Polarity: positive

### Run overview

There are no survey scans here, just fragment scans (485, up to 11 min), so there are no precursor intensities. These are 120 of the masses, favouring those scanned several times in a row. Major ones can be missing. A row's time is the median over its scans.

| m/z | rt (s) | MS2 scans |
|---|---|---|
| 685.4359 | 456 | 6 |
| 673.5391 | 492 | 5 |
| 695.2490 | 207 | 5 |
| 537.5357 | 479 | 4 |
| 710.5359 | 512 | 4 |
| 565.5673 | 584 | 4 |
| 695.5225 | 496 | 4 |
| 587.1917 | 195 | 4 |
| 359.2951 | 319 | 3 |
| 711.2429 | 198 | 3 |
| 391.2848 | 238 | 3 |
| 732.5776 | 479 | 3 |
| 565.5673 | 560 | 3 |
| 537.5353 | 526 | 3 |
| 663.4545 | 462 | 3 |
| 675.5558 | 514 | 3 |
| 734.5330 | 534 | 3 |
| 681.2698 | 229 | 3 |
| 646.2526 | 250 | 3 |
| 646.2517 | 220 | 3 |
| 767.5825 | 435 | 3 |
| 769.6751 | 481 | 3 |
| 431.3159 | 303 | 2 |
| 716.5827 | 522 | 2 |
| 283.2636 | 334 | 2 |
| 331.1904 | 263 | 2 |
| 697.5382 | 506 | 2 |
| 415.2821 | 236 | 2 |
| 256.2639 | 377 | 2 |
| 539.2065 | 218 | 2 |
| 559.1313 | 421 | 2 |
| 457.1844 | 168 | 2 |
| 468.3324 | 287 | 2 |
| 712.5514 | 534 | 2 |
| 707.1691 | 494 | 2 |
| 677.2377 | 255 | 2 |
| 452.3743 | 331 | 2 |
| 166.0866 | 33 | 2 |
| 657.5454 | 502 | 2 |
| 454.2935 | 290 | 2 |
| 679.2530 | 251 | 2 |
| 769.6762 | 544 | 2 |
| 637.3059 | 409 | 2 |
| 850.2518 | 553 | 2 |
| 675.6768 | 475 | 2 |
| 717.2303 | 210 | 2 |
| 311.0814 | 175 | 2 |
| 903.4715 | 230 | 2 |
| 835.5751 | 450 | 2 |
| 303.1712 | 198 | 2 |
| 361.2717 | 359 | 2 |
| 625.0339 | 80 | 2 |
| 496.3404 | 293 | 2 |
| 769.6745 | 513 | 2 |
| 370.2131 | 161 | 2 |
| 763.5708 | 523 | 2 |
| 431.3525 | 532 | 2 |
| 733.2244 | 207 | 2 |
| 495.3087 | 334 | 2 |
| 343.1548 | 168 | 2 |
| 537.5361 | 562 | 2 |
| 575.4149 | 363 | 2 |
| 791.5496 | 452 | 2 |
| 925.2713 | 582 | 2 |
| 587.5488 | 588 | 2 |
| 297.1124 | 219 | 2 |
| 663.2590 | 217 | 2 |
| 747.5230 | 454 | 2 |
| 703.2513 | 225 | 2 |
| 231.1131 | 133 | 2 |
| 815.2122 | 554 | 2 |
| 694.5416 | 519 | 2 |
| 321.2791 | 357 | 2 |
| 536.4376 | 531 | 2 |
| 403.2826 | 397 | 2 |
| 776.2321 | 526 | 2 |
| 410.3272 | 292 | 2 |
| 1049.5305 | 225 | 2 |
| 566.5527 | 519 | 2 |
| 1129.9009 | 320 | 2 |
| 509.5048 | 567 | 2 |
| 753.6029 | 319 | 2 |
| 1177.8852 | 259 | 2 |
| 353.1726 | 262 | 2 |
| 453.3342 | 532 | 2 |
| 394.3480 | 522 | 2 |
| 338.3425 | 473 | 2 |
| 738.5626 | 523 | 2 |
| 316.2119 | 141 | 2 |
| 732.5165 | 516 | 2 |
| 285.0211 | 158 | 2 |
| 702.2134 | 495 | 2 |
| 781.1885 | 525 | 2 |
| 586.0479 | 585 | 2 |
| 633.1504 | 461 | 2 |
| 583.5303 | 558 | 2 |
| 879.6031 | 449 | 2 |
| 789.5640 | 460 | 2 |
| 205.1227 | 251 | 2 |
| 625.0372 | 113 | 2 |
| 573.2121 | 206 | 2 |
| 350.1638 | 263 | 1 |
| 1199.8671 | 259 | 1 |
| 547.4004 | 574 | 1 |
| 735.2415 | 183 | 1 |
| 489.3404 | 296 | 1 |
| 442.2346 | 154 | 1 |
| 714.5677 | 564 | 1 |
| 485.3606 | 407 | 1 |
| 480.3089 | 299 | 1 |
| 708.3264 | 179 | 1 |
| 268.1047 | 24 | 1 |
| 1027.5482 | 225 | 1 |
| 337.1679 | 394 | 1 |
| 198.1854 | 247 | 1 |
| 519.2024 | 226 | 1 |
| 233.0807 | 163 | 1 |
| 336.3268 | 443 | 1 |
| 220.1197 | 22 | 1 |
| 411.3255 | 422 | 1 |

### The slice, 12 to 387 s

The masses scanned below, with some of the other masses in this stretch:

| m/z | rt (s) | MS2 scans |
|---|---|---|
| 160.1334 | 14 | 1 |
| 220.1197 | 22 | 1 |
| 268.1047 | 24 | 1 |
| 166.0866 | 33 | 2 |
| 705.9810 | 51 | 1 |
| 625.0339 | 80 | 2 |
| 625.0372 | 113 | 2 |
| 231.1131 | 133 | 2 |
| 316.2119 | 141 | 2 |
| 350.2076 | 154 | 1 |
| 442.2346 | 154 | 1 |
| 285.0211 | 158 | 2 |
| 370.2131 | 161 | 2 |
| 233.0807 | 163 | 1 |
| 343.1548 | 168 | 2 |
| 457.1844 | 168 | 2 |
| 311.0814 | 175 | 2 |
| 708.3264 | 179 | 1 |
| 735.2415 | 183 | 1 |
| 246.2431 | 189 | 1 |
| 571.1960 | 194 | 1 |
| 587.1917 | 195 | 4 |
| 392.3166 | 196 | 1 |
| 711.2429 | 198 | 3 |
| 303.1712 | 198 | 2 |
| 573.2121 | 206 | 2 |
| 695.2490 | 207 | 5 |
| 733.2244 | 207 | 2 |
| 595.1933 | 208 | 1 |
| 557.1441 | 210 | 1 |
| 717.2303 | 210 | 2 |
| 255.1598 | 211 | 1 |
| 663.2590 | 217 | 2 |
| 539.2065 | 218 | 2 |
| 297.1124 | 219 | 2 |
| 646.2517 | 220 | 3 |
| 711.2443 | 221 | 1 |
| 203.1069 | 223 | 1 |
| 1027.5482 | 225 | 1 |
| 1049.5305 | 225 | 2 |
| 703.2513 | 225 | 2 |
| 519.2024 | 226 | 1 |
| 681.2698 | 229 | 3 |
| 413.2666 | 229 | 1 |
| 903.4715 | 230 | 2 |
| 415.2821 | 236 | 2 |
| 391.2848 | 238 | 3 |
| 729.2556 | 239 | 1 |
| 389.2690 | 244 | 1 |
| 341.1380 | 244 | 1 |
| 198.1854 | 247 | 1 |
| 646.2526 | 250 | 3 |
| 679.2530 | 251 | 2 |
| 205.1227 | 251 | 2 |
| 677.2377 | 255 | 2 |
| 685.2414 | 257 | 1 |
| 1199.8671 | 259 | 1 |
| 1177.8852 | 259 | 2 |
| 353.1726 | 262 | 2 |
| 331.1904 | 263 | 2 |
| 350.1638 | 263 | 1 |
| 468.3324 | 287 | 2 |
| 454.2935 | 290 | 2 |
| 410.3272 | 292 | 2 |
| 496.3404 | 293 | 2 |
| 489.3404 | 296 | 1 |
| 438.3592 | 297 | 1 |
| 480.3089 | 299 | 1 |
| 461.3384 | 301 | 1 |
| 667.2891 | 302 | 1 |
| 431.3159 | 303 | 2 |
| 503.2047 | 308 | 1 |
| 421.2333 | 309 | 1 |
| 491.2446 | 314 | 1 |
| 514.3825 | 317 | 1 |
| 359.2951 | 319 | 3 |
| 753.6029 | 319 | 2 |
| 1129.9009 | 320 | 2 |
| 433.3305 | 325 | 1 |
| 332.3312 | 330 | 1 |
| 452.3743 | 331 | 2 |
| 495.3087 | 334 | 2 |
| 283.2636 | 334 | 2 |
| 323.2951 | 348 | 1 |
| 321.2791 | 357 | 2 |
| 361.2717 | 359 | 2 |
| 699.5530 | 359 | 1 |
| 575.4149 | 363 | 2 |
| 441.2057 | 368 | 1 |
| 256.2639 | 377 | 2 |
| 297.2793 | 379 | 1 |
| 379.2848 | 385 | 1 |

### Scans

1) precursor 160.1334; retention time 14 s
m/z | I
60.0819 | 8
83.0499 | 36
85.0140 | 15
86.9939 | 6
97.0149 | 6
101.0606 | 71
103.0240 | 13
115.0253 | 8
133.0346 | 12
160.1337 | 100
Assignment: Composition C8H18NO2+; not identified further.
Structure candidates for C8H18NO2 [M]+, most likely first:
- (2-hydroxy-4-oxopentyl)-trimethylazanium, CC(=O)CC(O)C[N+](C)(C)C: 0.13
- none of these: 0.87

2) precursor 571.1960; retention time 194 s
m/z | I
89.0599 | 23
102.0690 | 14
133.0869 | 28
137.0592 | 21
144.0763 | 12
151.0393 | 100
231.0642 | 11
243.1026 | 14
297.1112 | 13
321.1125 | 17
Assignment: Fragments with one fitting formula: 89.0599 C4H9O2+.

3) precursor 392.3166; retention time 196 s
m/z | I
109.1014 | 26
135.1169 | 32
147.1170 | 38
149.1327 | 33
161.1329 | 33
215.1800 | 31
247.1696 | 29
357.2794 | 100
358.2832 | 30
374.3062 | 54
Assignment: Precursor loses H2O to 374.3062, H2O + NH3 to 357.2794. [M+H]+ of C24H41NO3; a weak lead is CC(CCC(=O)O)C1CCC2C3C(O)CC4CC(N)CCC4(C)C3CCC12C or something close to it. Class: Steroids and steroid derivatives.
Structure candidates for C24H41NO3 [M+H]+, most likely first:
- CC(CCC(=O)O)C1CCC2C3C(O)CC4CC(N)CCC4(C)C3CCC12C: 0.12
- CC(CCC(=O)O)C1CCC2C3CCC4CC(N)CCC4(C)C3CC(O)C12C: 0.08
- none of these: 0.80

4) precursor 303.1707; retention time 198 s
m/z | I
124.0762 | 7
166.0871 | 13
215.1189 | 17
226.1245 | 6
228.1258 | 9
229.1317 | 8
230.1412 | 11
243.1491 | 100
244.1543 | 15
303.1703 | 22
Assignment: Precursor loses C2H4O2 to 243.1491. [M+H]+ of C17H22N2O3; a weak lead is CCC1=C(C)C(=O)NC1=Cc1[nH]c(C)c(CCC(=O)O)c1C or something close to it. Class: Tetrapyrroles and derivatives.
Structure candidates for C17H22N2O3 [M+H]+, most likely first:
- CCC1=C(C)C(=O)NC1=Cc1[nH]c(C)c(CCC(=O)O)c1C: 0.20
- CCC1=C(CC)C(=Cc2[nH]cc(CCC(=O)O)c2C)NC1=O: 0.04
- CCC1=C(C)C(=O)NC1=Cc1cc(C)c(CCCC(=O)O)[nH]1: 0.03
- none of these: 0.73

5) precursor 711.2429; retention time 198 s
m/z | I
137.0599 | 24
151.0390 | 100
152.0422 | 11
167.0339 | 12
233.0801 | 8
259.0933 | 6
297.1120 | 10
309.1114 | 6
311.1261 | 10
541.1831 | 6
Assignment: Tentative composition C40H39O12+.

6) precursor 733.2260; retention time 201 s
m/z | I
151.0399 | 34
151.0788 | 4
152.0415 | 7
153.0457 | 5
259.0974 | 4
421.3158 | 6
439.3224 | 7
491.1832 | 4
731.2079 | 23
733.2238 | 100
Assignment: Tentative composition C40H38NaO12+. Another ion of the same compound would help confirm this.

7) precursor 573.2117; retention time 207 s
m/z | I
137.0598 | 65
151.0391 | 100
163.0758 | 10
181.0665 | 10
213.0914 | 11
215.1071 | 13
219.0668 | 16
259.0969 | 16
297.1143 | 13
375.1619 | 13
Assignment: Tentative composition C33H33O9+.

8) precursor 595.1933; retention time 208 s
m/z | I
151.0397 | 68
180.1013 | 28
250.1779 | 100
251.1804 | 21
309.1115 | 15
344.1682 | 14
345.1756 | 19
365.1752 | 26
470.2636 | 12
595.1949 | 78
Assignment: Tentative composition C33H32NaO9+. Another ion of the same compound would help confirm this.

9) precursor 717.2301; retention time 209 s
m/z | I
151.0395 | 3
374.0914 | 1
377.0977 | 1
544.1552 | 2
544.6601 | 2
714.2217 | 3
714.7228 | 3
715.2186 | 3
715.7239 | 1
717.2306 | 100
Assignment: Composition C40H38NaO11+; not identified further. Another ion of the same compound would help confirm this.

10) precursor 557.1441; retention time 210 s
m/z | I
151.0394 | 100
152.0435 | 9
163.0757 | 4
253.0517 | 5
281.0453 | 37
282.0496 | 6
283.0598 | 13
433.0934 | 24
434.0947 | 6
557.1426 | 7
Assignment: Peaks explained: 433.0934 C24H17O8+, 283.0598 C16H11O5+, 281.0453 C16H9O5+, 151.0394 C8H7O3+. C31H25O10+; most likely C31H24O10 as [M+H]+. No structure assigned.

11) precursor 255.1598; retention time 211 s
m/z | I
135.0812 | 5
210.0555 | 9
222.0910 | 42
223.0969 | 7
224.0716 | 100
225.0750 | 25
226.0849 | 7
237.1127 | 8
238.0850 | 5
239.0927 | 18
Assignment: Composition C14H23O4+; not identified further. A better scan would help confirm this. Much of the strong signal is not assigned to this ion.

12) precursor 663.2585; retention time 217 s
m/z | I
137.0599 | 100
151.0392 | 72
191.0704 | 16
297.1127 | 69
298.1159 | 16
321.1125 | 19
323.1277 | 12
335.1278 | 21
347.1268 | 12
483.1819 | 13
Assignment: Tentative composition C40H39O9+.

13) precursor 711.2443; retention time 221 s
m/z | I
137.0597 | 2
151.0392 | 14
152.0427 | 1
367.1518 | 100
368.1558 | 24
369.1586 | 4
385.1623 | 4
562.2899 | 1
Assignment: Tentative formulas, best first: C26H44N2NaO19+, score 0.38.

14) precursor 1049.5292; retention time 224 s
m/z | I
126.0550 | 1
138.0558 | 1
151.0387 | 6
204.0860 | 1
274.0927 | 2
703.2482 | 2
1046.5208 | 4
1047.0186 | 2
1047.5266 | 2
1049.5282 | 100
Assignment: Composition C52H82NaO20+; not identified further. Another ion of the same compound would help confirm this.

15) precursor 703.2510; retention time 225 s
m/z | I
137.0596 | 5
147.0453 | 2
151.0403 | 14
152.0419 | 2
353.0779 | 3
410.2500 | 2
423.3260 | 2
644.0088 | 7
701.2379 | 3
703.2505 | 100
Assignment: Tentative composition C40H40NaO10+. A better scan would help confirm this.

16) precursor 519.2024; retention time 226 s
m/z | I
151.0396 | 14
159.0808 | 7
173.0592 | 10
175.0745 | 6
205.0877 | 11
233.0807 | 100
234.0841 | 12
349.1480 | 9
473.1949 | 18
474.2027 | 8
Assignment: Tentative composition C30H31O8+.

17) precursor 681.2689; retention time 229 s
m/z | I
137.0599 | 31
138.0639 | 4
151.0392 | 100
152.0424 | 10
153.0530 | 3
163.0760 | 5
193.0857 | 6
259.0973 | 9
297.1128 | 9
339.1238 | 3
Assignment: Tentatively Ramonanin B, (rel)-, C=C1C(c2ccc(O)c(OC)c2)OC(c2ccc(O)c(OC)c2)C12CCC1=C(C2)C(c2ccc(O)c(OC)c2)OC1c1ccc(O)c(OC)c1 (C40H40O10, [M+H]+).
Structure candidates for C40H40O10 [M+H]+, most likely first:
- Ramonanin B, (rel)-, C=C1C(c2ccc(O)c(OC)c2)OC(c2ccc(O)c(OC)c2)C12CCC1=C(C2)C(c2ccc(O)c(OC)c2)OC1c1ccc(O)c(OC)c1: 0.69
- none of these: 0.31

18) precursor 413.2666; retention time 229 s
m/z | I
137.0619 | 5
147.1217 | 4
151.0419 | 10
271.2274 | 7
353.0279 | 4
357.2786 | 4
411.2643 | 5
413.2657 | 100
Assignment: Composition C24H38NaO4+; not identified further. A better scan would help confirm this.

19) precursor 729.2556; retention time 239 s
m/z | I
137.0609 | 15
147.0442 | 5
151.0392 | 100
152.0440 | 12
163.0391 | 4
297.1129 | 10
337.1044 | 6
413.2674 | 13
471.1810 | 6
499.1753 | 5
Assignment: Assigned product ions: 471.1810 C29H27O6+, 297.1129 C18H17O4+, 151.0392 C8H7O3+, 137.0609 C8H9O2+. C40H41O13+; most likely C40H40O13 as [M+H]+. No structure assigned.

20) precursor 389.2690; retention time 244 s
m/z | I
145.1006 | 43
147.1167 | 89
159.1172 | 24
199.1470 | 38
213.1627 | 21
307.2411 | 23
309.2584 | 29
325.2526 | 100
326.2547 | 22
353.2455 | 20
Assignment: Precursor loses CH2O2 + H2O to 325.2526. Assigned product ions: 325.2526 C23H33O+, 309.2584 C23H33+, 159.1172 C12H15+, 147.1167 C11H15+, 145.1006 C11H13+. Tentatively 3,12-Diketocholanic acid, CC(CCC(=O)O)C1CCC2C3CCC4CC(=O)CCC4(C)C3CC(=O)C12C (C24H36O4, [M+H]+). Class: Steroids and steroid derivatives.
Structure candidates for C24H36O4 [M+H]+, most likely first:
- 3,12-Diketocholanic acid, CC(CCC(=O)O)C1CCC2C3CCC4CC(=O)CCC4(C)C3CC(=O)C12C: 0.67
- 7,12-Dioxo-5beta-cholan-24-oic acid, CC(CCC(=O)O)C1CCC2C3C(=O)CC4CCCCC4(C)C3CC(=O)C12C: 0.03
- none of these: 0.30

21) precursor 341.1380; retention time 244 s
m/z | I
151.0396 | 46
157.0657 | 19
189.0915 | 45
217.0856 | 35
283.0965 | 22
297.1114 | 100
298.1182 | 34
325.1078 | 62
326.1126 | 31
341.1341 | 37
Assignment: Assigned product ions: 325.1078 C19H17O5+, 189.0915 C12H13O2+, 151.0396 C8H7O3+. Tentatively alpha-guaiaconic acid, COc1cc(-c2oc(-c3ccc(O)c(OC)c3)c(C)c2C)ccc1O (C20H20O5, [M+H]+).
Structure candidates for C20H20O5 [M+H]+, most likely first:
- alpha-guaiaconic acid, COc1cc(-c2oc(-c3ccc(O)c(OC)c3)c(C)c2C)ccc1O: 0.65
- COc1ccc(-c2oc(-c3ccc(OC)c(O)c3)c(C)c2C)cc1O: 0.08
- COC=Cc1cc(OC)c2oc(-c3ccc(O)c(OC)c3)c(C)c2c1: 0.06
- COc1cc(-c2oc(C)c(-c3ccc(O)c(OC)c3)c2C)ccc1O: 0.04
- none of these: 0.17

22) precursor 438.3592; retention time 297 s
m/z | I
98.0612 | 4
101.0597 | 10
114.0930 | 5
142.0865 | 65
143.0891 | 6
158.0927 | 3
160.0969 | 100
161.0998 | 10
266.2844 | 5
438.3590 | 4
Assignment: Assigned product ions: 160.0969 C7H14NO3+, 142.0865 C7H12NO2+. C26H48NO4+; most likely C26H47NO4 as [M+H]+. No structure assigned.

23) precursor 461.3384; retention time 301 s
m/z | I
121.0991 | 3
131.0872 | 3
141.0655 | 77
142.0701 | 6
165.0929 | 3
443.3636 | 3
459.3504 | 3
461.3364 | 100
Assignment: Composition C27H45N2O4+; not identified further. A better scan would help confirm this.

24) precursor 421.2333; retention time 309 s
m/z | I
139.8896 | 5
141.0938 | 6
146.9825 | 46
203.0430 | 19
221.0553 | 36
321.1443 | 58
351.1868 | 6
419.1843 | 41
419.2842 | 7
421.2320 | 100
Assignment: Tentatively Tri(butoxyethyl)phosphate, CCCCOCCOP(=O)(OCCOCCCC)OCCOCCCC (C18H39O7P, [M+Na]+). Class: Organic phosphoric acids and derivatives. A better scan would help confirm this.
Structure candidates for C18H39O7P [M+Na]+, most likely first:
- Tri(butoxyethyl)phosphate, CCCCOCCOP(=O)(OCCOCCCC)OCCOCCCC: 0.57
- none of these: 0.43

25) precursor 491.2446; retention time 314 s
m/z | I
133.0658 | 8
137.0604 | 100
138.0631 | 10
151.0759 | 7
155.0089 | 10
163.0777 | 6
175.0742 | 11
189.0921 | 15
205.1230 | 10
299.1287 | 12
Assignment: Tentative composition C30H35O6+.

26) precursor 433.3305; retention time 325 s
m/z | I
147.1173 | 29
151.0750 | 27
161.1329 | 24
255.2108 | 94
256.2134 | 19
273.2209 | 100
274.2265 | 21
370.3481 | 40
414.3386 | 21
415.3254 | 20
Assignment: Tentative composition C27H45O4+.

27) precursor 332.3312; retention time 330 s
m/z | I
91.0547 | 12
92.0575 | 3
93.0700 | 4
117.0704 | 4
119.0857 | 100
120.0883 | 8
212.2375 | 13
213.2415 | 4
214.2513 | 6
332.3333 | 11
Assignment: Likely dodecyl-[(4-ethylphenyl)methyl]-dimethylazanium, CCCCCCCCCCCC[N+](C)(C)Cc1ccc(CC)cc1 or a close isomer (C23H42N, [M]+). Class: Benzene and substituted derivatives.

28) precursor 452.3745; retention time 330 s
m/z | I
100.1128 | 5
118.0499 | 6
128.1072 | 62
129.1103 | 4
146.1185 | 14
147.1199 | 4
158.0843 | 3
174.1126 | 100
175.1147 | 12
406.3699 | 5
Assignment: Fragments with one fitting formula: 174.1126 C8H16NO3+, 128.1072 C7H14NO+, 118.0499 C4H8NO3+. Tentative formulas, best first: C27H50NO4+, score 0.90. The first would be C27H49NO4 as [M+H]+.

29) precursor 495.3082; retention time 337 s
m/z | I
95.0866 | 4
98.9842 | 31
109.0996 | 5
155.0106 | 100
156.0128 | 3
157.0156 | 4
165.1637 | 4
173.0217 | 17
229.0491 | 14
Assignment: C24H48O8P+; most likely C24H47O8P as [M+H]+. No structure assigned. Class: Glycerophospholipids.

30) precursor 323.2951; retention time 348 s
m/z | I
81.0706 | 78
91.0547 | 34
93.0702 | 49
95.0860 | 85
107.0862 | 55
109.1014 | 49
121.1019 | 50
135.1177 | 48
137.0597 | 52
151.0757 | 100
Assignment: Tentative composition C21H39O2+.

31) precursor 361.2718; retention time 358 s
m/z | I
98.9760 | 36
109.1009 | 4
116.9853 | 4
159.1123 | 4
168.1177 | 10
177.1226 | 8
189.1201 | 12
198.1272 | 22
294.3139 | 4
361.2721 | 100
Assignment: Fragments with one fitting formula: 109.1009 C8H13+.

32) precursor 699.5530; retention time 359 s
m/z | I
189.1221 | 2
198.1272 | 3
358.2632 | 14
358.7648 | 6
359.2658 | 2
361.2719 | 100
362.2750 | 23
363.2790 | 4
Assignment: Tentative composition C42H76NaO6+.

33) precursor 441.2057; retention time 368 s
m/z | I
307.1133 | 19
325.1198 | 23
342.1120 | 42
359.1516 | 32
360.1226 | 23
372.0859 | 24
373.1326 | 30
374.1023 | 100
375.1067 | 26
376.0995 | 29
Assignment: Likely metal adduct ion.

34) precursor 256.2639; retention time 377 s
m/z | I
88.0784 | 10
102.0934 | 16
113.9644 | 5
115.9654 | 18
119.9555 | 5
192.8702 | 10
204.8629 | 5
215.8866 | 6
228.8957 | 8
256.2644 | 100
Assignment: Composition C16H34NO+; not identified further. A better scan would help confirm this.

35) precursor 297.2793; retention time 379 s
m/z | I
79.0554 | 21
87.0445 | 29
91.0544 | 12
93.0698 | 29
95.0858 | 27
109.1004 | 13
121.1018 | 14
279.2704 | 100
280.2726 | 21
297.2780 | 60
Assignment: C19H37O2+; most likely C19H36O2 as [M+H]+. No structure assigned.

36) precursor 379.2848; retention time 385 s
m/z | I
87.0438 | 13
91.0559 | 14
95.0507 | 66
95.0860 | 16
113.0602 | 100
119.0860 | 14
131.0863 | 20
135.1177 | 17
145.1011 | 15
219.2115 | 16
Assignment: Tentative composition C23H39O4+.
Structure candidates for C23H38O4 [M+H]+, most likely first:
- Persenone A, CCCCCC=CCC=CCCCCCC=CC(=O)CC(O)COC(C)=O: 0.49
- none of these: 0.51

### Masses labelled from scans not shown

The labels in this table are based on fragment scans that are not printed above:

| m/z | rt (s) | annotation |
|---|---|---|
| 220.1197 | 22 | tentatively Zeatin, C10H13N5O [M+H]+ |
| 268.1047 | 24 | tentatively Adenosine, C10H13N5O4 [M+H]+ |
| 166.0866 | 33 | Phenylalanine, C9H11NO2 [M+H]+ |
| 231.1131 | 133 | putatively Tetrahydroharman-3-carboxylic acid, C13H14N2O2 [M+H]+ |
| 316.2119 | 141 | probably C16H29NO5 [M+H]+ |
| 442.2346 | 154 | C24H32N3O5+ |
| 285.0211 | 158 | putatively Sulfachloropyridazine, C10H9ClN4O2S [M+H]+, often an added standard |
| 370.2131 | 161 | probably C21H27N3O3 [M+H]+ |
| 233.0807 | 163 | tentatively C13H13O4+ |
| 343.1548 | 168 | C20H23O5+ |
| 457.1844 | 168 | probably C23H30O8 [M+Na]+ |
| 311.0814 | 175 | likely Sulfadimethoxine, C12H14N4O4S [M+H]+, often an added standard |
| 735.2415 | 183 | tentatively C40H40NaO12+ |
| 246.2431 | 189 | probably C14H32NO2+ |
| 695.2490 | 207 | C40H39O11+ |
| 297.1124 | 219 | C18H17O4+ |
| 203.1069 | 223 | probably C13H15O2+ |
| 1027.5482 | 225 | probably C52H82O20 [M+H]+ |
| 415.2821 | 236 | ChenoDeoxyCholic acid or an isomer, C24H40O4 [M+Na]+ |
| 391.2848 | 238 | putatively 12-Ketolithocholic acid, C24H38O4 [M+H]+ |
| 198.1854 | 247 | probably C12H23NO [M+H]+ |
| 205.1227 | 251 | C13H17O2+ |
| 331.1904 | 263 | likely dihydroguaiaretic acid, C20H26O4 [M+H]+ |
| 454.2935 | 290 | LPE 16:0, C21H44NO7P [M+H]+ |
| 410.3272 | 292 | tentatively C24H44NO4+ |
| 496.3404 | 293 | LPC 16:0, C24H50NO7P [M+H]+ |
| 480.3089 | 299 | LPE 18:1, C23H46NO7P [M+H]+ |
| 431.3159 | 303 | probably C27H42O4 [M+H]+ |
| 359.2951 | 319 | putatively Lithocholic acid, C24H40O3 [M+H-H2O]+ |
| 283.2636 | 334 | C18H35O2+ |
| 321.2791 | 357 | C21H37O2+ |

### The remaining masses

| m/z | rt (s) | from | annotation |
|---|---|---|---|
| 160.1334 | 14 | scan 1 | C8H18NO2+ |
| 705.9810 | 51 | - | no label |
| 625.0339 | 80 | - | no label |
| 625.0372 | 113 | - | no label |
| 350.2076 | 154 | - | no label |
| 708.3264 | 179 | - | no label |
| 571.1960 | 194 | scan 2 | no label |
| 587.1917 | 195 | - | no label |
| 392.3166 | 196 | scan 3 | tentatively CC(CCC(=O)O)C1CCC2C3C(O)CC4CC(N)CCC4(C)C3CCC12C or an isomer, C24H41NO3 [M+H]+ |
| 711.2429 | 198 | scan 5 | tentatively C40H39O12+ |
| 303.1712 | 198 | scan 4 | tentatively CCC1=C(C)C(=O)NC1=Cc1[nH]c(C)c(CCC(=O)O)c1C or an isomer, C17H22N2O3 [M+H]+ |
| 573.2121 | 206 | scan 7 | tentatively C33H33O9+ |
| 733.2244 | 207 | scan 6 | tentatively C40H38NaO12+ |
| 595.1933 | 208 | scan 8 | tentatively C33H32NaO9+ |
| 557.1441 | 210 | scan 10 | probably C31H24O10 [M+H]+ |
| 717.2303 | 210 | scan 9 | probably C40H38NaO11+ |
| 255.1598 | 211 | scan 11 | probably C14H23O4+ (the spectrum may be mixed) |
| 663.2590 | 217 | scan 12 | tentatively C40H39O9+ |
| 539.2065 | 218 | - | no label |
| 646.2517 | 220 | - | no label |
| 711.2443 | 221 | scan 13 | no label |
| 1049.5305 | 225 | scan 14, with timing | probably [M+Na]+ of the molecule that gives 1027.5482 (C52H82O20) |
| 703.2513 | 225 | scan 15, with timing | probably [M+Na]+ of the molecule that gives 681.2698 (tentatively Ramonanin B, (rel)-) |
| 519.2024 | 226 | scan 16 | tentatively C30H31O8+ |
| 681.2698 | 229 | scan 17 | tentatively Ramonanin B, (rel)-, C40H40O10 [M+H]+ |
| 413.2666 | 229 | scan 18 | probably C24H38NaO4+ |
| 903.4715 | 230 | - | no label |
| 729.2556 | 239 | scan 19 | probably C40H40O13 [M+H]+ |
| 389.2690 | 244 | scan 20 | tentatively 3,12-Diketocholanic acid, C24H36O4 [M+H]+ |
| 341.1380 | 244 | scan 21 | tentatively alpha-guaiaconic acid, C20H20O5 [M+H]+ |
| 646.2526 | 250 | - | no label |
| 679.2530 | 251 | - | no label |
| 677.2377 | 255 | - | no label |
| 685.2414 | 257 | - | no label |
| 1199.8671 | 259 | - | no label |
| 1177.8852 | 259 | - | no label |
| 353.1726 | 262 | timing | probably [M+Na]+ of the molecule that gives 331.1904 (likely dihydroguaiaretic acid) |
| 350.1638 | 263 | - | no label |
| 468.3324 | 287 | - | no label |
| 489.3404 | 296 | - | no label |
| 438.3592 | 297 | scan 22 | probably C26H47NO4 [M+H]+ |
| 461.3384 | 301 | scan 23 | probably C27H45N2O4+ |
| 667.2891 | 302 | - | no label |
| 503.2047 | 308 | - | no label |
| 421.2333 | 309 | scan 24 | tentatively Tri(butoxyethyl)phosphate, C18H39O7P [M+Na]+, usually a lab contaminant |
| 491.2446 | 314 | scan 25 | tentatively C30H35O6+ |
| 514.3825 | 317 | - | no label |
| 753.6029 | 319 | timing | probably [2M+H]+ of the molecule that gives 359.2951 (putatively Lithocholic acid) |
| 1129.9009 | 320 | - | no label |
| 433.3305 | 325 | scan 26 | tentatively C27H45O4+ |
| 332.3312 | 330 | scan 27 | likely dodecyl-[(4-ethylphenyl)methyl]-dimethylazanium or an isomer, C23H42N [M]+, usually a lab contaminant |
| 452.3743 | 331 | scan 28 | no label |
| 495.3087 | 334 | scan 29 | probably C24H47O8P [M+H]+ |
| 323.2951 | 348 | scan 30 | tentatively C21H39O2+ |
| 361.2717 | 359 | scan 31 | no label |
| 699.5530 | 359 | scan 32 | tentatively C42H76NaO6+ |
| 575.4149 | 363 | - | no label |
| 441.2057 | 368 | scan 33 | probably a metal adduct ion |
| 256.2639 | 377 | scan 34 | probably C16H34NO+ |
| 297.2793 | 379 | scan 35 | probably C19H36O2 [M+H]+ |
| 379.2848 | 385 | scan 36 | tentatively C23H39O4+ |

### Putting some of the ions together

- At 225 s, 2 masses probably come from one molecule, C52H82O20: 1027.5482 [M+H]+ and 1049.5305 [M+Na]+.
- At 229 s, 2 masses probably come from one molecule, tentatively Ramonanin B, (rel)- (C40H40O10): 681.2698 [M+H]+ and 703.2513 [M+Na]+.
- At 263 s, 2 masses probably come from one molecule, likely dihydroguaiaretic acid (C20H26O4): 331.1904 [M+H]+ and 353.1726 [M+Na]+.
- At 319 s, 2 masses probably come from one molecule, putatively Lithocholic acid (C24H40O3): 359.2951 [M+H-H2O]+ and 753.6029 [2M+H]+.